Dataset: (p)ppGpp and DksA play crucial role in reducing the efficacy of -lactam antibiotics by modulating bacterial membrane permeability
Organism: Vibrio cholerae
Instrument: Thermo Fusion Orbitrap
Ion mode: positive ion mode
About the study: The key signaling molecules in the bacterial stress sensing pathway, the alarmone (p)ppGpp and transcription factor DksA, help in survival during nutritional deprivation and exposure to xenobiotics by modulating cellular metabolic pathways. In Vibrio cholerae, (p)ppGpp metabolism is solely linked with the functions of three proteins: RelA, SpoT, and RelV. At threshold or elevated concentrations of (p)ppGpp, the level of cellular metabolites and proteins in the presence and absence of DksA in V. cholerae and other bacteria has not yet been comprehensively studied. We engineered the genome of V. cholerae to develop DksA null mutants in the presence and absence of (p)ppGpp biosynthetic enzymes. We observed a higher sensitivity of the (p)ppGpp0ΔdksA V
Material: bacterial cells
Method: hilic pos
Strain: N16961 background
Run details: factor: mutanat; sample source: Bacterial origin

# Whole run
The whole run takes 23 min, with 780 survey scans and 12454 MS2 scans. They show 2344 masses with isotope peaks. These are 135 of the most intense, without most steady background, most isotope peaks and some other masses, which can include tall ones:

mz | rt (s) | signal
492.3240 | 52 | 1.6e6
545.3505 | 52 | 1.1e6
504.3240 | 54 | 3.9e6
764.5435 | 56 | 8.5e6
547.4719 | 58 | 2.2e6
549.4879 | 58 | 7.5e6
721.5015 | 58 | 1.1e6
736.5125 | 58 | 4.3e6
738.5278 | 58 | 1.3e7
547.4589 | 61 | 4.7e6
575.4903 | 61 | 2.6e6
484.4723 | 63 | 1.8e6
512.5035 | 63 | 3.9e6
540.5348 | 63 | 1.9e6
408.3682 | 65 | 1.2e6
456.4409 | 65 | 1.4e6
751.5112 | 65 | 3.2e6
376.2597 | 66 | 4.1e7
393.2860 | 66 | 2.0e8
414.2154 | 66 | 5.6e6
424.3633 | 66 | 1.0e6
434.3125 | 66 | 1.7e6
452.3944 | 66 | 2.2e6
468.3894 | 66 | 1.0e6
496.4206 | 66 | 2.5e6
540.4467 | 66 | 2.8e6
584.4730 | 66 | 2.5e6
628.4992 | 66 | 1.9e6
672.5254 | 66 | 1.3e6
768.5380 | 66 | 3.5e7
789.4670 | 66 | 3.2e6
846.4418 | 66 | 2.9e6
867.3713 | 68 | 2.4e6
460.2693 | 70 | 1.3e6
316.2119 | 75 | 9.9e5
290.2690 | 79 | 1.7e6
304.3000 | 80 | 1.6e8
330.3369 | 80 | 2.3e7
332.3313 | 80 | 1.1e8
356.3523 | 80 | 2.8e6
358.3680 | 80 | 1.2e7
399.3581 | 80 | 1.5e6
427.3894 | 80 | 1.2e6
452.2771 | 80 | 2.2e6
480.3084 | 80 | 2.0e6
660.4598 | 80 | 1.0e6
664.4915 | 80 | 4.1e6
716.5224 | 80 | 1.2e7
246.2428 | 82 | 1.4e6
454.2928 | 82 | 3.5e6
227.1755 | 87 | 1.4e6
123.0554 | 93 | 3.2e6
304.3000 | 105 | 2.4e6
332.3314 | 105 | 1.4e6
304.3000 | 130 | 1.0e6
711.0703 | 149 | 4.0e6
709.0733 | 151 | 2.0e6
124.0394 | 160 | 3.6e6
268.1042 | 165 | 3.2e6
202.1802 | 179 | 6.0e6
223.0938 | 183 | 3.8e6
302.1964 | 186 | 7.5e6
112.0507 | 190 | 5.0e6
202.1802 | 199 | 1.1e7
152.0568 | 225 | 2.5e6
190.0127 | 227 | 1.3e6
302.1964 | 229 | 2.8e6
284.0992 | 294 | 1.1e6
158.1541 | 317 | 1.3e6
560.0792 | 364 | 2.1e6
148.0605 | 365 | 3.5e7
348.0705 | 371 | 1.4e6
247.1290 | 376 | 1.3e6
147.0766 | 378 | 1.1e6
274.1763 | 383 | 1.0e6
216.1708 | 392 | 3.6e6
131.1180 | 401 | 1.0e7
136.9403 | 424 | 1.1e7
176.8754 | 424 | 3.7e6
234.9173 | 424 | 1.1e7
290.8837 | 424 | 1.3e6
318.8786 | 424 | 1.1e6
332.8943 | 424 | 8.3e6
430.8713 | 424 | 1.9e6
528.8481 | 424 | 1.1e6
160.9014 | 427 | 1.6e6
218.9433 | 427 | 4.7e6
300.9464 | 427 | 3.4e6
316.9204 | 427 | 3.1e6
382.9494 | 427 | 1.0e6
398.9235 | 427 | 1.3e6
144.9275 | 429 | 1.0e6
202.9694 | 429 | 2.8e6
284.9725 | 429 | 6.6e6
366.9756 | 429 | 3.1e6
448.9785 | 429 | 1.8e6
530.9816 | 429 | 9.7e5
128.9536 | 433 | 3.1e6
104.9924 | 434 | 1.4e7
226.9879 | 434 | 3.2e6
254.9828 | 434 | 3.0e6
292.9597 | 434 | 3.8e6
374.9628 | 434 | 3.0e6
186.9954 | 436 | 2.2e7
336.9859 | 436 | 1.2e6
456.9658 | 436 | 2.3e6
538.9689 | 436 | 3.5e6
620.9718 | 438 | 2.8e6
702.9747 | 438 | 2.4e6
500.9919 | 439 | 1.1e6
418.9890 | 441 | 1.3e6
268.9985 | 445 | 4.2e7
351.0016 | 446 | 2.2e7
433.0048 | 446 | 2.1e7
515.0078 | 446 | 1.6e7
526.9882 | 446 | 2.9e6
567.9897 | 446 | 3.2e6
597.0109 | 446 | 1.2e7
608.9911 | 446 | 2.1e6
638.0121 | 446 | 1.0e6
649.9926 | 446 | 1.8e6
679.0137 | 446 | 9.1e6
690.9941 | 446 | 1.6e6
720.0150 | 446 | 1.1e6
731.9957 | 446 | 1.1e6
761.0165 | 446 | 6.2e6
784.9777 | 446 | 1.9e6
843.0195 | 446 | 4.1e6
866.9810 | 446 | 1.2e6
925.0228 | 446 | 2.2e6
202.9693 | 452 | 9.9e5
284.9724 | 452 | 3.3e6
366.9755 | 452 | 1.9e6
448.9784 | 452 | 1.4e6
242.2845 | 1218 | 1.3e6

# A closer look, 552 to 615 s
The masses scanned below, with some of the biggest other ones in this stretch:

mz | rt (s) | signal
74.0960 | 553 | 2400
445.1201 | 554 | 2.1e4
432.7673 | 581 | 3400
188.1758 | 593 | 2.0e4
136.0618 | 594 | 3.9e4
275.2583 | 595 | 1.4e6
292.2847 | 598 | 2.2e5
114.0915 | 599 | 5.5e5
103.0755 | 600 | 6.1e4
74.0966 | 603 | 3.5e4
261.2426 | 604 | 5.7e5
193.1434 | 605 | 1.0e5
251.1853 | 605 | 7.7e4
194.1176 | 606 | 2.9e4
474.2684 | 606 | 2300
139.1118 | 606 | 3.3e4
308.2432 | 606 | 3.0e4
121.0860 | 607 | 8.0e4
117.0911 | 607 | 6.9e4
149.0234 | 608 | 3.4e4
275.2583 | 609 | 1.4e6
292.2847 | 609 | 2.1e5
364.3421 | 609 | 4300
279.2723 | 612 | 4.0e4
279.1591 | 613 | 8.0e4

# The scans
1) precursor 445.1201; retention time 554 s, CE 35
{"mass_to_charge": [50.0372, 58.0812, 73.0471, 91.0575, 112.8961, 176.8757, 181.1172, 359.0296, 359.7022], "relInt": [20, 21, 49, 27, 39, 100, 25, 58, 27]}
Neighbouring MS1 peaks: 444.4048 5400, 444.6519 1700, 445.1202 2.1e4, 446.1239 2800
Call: Reads as siloxane background ion. A better scan would help confirm this. Estimated probability 0.93.

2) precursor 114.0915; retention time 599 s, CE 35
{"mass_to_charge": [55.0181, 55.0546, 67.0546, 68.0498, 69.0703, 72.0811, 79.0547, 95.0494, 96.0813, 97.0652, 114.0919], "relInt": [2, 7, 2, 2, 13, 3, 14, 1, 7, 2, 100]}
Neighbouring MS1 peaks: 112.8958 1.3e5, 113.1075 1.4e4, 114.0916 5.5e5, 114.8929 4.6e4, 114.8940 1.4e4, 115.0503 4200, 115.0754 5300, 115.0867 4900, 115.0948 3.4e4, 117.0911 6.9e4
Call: Fragment formulas: 79.0547 C6H7+, 69.0703 C5H9+. The ion is C6H12NO+. Estimated probability 1.00.

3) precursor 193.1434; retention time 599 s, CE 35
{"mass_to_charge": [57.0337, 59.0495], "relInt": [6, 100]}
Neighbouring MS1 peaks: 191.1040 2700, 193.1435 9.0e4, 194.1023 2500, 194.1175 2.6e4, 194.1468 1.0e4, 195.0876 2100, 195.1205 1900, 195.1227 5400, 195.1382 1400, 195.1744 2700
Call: Fragments: 59.0495 C3H7O+, 57.0337 C3H5O+. The ion is C9H21O4+. Estimated probability 0.95.
Ranked candidates for C9H20O4 [M+H]+: 26% 2-[2-(2-hydroxypropoxy)propoxy]propan-1-ol, CC(O)COC(C)COC(C)CO | 4% CC(CO)OCCCOCCCO (in silico) | 3% 2-[2-(1-hydroxypropan-2-yloxy)propoxy]propan-1-ol, CC(CO)OCC(C)OC(C)CO | 67% none of these

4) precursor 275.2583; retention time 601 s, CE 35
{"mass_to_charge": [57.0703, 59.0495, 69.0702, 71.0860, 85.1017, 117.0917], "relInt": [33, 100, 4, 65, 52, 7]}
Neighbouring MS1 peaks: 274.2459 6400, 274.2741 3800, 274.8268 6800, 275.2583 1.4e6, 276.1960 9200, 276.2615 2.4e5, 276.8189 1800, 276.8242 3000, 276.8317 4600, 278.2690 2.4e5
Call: Fragment formulas: 85.1017 C6H13+, 71.0860 C5H11+, 59.0495 C3H7O+, 57.0703 C4H9+. Ion C16H35O3+, likely [M+H]+ of C16H34O3; structure open. Estimated probability 0.99.
Ranked candidates for C16H34O3 [M+H]+: 11% 1-(1-decoxypropan-2-yloxy)propan-2-ol, CCCCCCCCCCOCC(C)OCC(C)O | 8% CC(C)CCCC(C)CCOCC(C)OCC(C)O (in silico) | 81% none of these

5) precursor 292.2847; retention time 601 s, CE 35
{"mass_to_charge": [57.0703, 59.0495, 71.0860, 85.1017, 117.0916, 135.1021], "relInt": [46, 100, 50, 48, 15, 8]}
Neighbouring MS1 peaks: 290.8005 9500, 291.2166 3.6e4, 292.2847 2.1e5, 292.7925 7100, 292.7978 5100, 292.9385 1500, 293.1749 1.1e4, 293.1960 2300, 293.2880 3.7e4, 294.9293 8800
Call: Fragments: 85.1017 C6H13+, 71.0860 C5H11+, 59.0495 C3H7O+. Ion C16H38NO3+, likely [M+NH4]+ of C16H34O3; structure open. Estimated probability 0.95.

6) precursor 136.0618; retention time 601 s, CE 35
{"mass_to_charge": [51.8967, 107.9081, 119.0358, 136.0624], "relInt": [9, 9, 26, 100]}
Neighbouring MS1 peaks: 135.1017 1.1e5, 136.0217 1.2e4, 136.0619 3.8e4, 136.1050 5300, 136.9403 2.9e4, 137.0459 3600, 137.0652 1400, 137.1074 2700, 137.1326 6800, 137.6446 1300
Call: The ion is C5H6N5+. Estimated probability 1.00.

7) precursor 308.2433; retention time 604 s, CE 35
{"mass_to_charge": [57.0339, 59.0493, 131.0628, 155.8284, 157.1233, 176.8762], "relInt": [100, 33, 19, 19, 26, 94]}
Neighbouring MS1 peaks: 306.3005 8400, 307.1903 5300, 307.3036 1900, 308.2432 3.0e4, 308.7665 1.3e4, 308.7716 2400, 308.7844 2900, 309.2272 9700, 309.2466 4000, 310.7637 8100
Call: The ion is C15H34NO5+. This ion alone may not settle the call. Estimated probability 0.98.

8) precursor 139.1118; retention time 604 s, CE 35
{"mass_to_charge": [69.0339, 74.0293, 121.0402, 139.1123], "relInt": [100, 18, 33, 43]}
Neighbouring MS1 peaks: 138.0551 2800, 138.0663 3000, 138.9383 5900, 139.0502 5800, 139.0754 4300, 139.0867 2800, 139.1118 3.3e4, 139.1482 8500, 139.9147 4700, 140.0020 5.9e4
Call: The ion is C9H15O+. Estimated probability 1.00.
Ranked candidates for C9H14O [M+H]+: 34% Isophorone, CC1=CC(=O)CC(C)(C)C1 | 66% none of these

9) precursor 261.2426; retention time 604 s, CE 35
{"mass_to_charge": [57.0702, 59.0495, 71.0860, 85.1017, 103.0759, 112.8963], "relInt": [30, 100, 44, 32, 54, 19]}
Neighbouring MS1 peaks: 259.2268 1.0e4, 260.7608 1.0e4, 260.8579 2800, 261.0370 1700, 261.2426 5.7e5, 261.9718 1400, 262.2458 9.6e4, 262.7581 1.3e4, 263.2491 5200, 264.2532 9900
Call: Peaks explained: 103.0759 C5H11O2+, 85.1017 C6H13+, 71.0860 C5H11+, 59.0495 C3H7O+. Ion C15H33O3+, likely [M+H]+ of C15H32O3; structure open. Estimated probability 0.97. Class: Organooxygen compounds.
Ranked candidates for C15H32O3 [M+H]+: 45% 1-[2-(2-methoxyethoxy)ethoxy]decane, CCCCCCCCCCOCCOCCOC | 55% none of these

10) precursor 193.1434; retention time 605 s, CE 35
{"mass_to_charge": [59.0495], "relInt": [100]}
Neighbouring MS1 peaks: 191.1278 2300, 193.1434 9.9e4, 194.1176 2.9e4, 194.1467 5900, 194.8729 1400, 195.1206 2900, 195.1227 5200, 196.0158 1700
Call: The ion is C9H21O4+. Estimated probability 0.92.

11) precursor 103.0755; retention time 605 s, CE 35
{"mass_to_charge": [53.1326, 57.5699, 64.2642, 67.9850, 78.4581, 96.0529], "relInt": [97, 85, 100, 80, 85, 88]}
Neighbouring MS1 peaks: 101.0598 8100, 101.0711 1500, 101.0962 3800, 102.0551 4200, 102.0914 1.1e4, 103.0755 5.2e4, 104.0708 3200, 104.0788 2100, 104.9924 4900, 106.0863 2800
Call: Tentative composition C5H11O2+. A better scan would help confirm this. Much of the strong signal is not assigned to this ion.

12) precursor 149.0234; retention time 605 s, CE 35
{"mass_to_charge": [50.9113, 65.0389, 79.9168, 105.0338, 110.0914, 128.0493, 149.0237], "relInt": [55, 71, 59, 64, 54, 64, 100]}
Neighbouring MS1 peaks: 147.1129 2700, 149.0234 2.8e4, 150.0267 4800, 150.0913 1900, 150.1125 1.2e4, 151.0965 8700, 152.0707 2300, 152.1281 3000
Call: Assigned ions: 105.0338 C7H5O+, 65.0389 C5H5+. The ion is C8H5O3+.

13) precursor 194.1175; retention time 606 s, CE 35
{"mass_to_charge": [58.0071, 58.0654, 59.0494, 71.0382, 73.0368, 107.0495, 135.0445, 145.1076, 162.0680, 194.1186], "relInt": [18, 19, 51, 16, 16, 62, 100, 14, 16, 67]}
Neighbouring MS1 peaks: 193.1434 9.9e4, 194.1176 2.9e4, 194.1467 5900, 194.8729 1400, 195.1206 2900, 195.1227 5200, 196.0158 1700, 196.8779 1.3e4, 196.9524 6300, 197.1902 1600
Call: Assigned product ions: 135.0445 C8H7O2+, 107.0495 C7H7O+, 59.0494 C3H7O+, 58.0654 C3H8N+. The ion is C11H16NO2+. Estimated probability 1.00.
Ranked candidates for C11H16NO2 [M]+: 21% (4-carboxyphenyl)methyl-trimethylazanium, C[N+](C)(C)Cc1ccc(C(=O)O)cc1 | 79% none of these

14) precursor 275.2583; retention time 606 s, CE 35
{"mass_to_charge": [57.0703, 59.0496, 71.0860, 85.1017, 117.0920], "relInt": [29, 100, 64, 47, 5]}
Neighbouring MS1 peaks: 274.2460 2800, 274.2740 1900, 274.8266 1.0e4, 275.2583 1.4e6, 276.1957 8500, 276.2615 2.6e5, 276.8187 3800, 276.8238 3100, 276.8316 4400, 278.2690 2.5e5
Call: Assigned ions: 85.1017 C6H13+, 71.0860 C5H11+, 59.0496 C3H7O+, 57.0703 C4H9+. Ion C16H35O3+, likely [M+H]+ of C16H34O3; structure open. Estimated probability 0.99.
Ranked candidates for C16H34O3 [M+H]+: 11% 1-(1-decoxypropan-2-yloxy)propan-2-ol, CCCCCCCCCCOCC(C)OCC(C)O | 8% CC(C)CCCC(C)CCOCC(C)OCC(C)O (in silico) | 81% none of these

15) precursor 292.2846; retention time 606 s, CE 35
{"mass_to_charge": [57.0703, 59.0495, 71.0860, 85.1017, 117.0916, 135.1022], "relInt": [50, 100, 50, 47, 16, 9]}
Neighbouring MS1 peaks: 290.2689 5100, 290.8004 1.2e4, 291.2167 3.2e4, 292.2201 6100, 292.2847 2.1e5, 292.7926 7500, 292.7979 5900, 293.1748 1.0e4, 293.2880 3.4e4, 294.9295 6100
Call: Fragments: 71.0860 C5H11+, 59.0495 C3H7O+, 57.0703 C4H9+. Ion C16H38NO3+, likely [M+NH4]+ of C16H34O3; structure open. Estimated probability 0.95.

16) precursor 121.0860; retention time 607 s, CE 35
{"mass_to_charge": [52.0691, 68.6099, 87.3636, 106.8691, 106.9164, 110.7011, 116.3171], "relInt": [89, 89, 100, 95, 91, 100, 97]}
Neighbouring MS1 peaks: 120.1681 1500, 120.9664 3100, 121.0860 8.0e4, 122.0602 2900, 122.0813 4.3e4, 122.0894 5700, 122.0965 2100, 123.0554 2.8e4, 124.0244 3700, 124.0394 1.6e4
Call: Tentative composition C5H13O3+. Much of the strong signal is not assigned to this ion.

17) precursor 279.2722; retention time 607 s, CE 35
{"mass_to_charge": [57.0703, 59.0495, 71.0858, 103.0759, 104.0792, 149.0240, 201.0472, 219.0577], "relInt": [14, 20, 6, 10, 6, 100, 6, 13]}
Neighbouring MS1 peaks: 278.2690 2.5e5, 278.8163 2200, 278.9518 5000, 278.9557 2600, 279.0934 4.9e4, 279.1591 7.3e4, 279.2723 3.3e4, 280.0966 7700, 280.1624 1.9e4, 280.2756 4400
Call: The ion is C15H36NO3+. What was isolated is the M+1 isotope of that ion. The spectrum may be mixed.

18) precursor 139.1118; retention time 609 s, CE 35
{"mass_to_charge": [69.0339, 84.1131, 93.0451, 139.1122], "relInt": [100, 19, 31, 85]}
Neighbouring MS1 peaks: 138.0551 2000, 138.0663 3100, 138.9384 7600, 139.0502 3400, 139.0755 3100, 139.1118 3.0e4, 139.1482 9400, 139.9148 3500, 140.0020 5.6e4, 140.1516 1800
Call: The ion is C9H15O+. Estimated probability 1.00.
Ranked candidates for C9H14O [M+H]+: 34% Isophorone, CC1=CC(=O)CC(C)(C)C1 | 66% none of these

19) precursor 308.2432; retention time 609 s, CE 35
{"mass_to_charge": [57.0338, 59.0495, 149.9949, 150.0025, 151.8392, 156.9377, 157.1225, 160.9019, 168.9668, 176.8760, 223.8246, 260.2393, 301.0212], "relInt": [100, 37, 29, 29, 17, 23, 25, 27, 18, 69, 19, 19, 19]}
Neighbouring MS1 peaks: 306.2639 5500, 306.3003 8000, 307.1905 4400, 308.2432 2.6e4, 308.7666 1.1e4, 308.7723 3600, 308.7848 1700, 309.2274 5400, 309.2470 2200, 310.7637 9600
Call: Tentative composition C15H34NO5+. This ion alone may not settle the call. Much of the strong signal is not assigned to this ion.

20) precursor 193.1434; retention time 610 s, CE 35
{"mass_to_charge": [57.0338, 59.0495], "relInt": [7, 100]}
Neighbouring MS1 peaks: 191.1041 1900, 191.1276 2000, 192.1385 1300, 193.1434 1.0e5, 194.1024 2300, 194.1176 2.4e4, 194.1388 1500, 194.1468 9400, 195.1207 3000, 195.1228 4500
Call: The ion is C9H21O4+. Estimated probability 0.98.

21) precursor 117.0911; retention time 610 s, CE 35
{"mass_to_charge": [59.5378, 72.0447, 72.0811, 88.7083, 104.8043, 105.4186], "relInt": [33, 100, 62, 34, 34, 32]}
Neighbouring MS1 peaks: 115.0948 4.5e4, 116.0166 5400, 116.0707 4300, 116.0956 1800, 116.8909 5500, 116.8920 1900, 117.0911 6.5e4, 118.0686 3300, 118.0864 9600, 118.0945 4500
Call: Ion C6H13O2+, likely [M+H]+ of C6H12O2; structure open. Much of the strong signal is not assigned to this ion.

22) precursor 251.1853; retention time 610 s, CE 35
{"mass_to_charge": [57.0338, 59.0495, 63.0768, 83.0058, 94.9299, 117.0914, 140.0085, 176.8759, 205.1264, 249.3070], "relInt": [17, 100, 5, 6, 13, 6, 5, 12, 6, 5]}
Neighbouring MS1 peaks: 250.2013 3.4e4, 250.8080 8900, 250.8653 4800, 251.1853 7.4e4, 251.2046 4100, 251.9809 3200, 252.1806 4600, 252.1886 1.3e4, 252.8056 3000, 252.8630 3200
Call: [M+H]+ of C12H26O5; best candidate, uncertain: Tetrapropylene glycol, CC(O)COC(C)COC(C)COC(C)CO. A better scan would help confirm this. Estimated probability 0.59.
Ranked candidates for C12H26O5 [M+H]+: 59% Tetrapropylene glycol, CC(O)COC(C)COC(C)COC(C)CO | 5% CC(O)COC(C)COCC(C)OCC(C)O | 36% none of these

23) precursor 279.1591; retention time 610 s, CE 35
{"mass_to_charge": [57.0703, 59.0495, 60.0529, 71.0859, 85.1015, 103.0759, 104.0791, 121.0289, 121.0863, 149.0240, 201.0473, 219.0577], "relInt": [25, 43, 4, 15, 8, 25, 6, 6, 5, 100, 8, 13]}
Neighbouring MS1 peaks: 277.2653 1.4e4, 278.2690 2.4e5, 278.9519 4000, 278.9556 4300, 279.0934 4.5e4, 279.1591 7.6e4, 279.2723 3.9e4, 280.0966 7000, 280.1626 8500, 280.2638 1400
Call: Peaks explained: 149.0240 C8H5O3+, 59.0495 C3H7O+. Ion C16H23O4+, likely [M+H]+ of C16H22O4; structure open. Estimated probability 0.78. Class: Benzene and substituted derivatives. The spectrum may be mixed.
Ranked candidates for C16H22O4 [M+H]+: 19% Diisobutyl phthalate, CC(C)COC(=O)c1ccccc1C(=O)OCC(C)C | 7% Octyl hydrogen phthalate, CCCCCCCCOC(=O)c1ccccc1C(=O)O | 7% Dibutyl phthalate, CCCCOC(=O)c1ccccc1C(=O)OCCCC | 67% none of these

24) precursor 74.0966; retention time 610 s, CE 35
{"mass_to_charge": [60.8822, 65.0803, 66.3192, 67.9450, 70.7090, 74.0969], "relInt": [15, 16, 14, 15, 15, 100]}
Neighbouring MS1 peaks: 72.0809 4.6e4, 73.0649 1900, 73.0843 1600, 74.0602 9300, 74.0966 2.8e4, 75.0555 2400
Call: The ion is C4H12N+. A better scan would help confirm this.

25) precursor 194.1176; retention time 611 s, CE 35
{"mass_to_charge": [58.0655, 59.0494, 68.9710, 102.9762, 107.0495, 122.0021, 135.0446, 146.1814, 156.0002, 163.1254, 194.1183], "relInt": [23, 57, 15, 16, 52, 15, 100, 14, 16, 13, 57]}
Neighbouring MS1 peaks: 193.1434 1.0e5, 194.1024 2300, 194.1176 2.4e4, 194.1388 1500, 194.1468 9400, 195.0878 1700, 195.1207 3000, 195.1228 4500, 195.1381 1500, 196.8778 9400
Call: Assigned ions: 135.0446 C8H7O2+, 107.0495 C7H7O+, 59.0494 C3H7O+, 58.0655 C3H8N+. The ion is C11H16NO2+. Estimated probability 1.00.
Ranked candidates for C11H16NO2 [M]+: 21% (4-carboxyphenyl)methyl-trimethylazanium, C[N+](C)(C)Cc1ccc(C(=O)O)cc1 | 79% none of these

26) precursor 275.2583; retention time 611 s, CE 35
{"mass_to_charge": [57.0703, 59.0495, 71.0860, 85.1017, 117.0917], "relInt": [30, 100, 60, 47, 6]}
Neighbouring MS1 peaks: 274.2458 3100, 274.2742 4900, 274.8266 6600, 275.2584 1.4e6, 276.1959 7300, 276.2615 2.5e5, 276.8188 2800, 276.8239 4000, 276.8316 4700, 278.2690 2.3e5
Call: Peaks explained: 117.0917 C6H13O2+, 85.1017 C6H13+, 71.0860 C5H11+, 59.0495 C3H7O+, 57.0703 C4H9+. Ion C16H35O3+, likely [M+H]+ of C16H34O3; structure open. Estimated probability 0.99.
Ranked candidates for C16H34O3 [M+H]+: 11% 1-(1-decoxypropan-2-yloxy)propan-2-ol, CCCCCCCCCCOCC(C)OCC(C)O | 8% CC(C)CCCC(C)CCOCC(C)OCC(C)O (in silico) | 81% none of these

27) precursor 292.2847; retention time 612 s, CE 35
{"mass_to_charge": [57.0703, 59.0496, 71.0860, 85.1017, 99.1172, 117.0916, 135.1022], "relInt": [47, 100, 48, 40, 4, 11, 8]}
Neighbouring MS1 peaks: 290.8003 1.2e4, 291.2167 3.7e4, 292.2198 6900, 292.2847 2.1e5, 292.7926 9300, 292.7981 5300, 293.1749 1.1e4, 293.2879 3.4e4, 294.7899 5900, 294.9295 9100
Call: Fragments: 85.1017 C6H13+, 71.0860 C5H11+, 59.0496 C3H7O+, 57.0703 C4H9+. Ion C16H38NO3+, likely [M+NH4]+ of C16H34O3; structure open. Estimated probability 0.95.

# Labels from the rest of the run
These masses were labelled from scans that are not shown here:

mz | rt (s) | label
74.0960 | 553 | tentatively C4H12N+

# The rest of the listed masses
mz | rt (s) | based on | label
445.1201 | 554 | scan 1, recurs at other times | probably a siloxane background ion (perhaps background, or a peak's tail)
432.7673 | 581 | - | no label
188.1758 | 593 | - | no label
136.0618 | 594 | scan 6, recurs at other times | C5H6N5+ (perhaps background, or a peak's tail)
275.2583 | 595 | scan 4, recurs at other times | probably C16H34O3 [M+H]+ (perhaps background, or a peak's tail)
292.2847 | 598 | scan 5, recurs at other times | probably C16H34O3 [M+NH4]+ (perhaps background, or a peak's tail)
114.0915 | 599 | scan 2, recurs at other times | C6H12NO+ (perhaps background, or a peak's tail)
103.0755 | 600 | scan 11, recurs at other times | tentatively C5H11O2+ (the spectrum may be mixed) (perhaps background, or a peak's tail)
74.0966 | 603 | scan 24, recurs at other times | probably C4H12N+ (perhaps background, or a peak's tail)
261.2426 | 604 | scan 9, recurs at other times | probably C15H32O3 [M+H]+ (perhaps background, or a peak's tail)
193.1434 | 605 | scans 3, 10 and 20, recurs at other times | C9H21O4+ (perhaps background, or a peak's tail)
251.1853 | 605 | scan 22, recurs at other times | tentatively Tetrapropylene glycol, C12H26O5 [M+H]+, usually a lab contaminant (perhaps background, or a peak's tail)
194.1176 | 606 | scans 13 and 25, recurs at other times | C11H16NO2+ (perhaps background, or a peak's tail)
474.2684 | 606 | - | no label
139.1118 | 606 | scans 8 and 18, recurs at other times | C9H15O+ (perhaps background, or a peak's tail)
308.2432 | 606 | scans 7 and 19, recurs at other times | probably C15H34NO5+ (perhaps background, or a peak's tail)
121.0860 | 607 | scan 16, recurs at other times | tentatively C5H13O3+ (the spectrum may be mixed) (perhaps background, or a peak's tail)
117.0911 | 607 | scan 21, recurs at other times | probably C6H12O2 [M+H]+ (the spectrum may be mixed) (perhaps background, or a peak's tail)
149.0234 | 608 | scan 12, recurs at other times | probably C8H5O3+ (perhaps background, or a peak's tail)
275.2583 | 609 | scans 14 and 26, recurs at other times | probably C16H34O3 [M+H]+ (perhaps background, or a peak's tail)
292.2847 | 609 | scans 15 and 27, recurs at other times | probably C16H34O3 [M+NH4]+ (perhaps background, or a peak's tail)
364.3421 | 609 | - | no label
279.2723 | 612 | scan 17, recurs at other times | perhaps an isotope peak of C15H36NO3+ (perhaps background, or a peak's tail)
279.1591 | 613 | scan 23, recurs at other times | probably C16H22O4 [M+H]+ (the spectrum may be mixed) (perhaps background, or a peak's tail)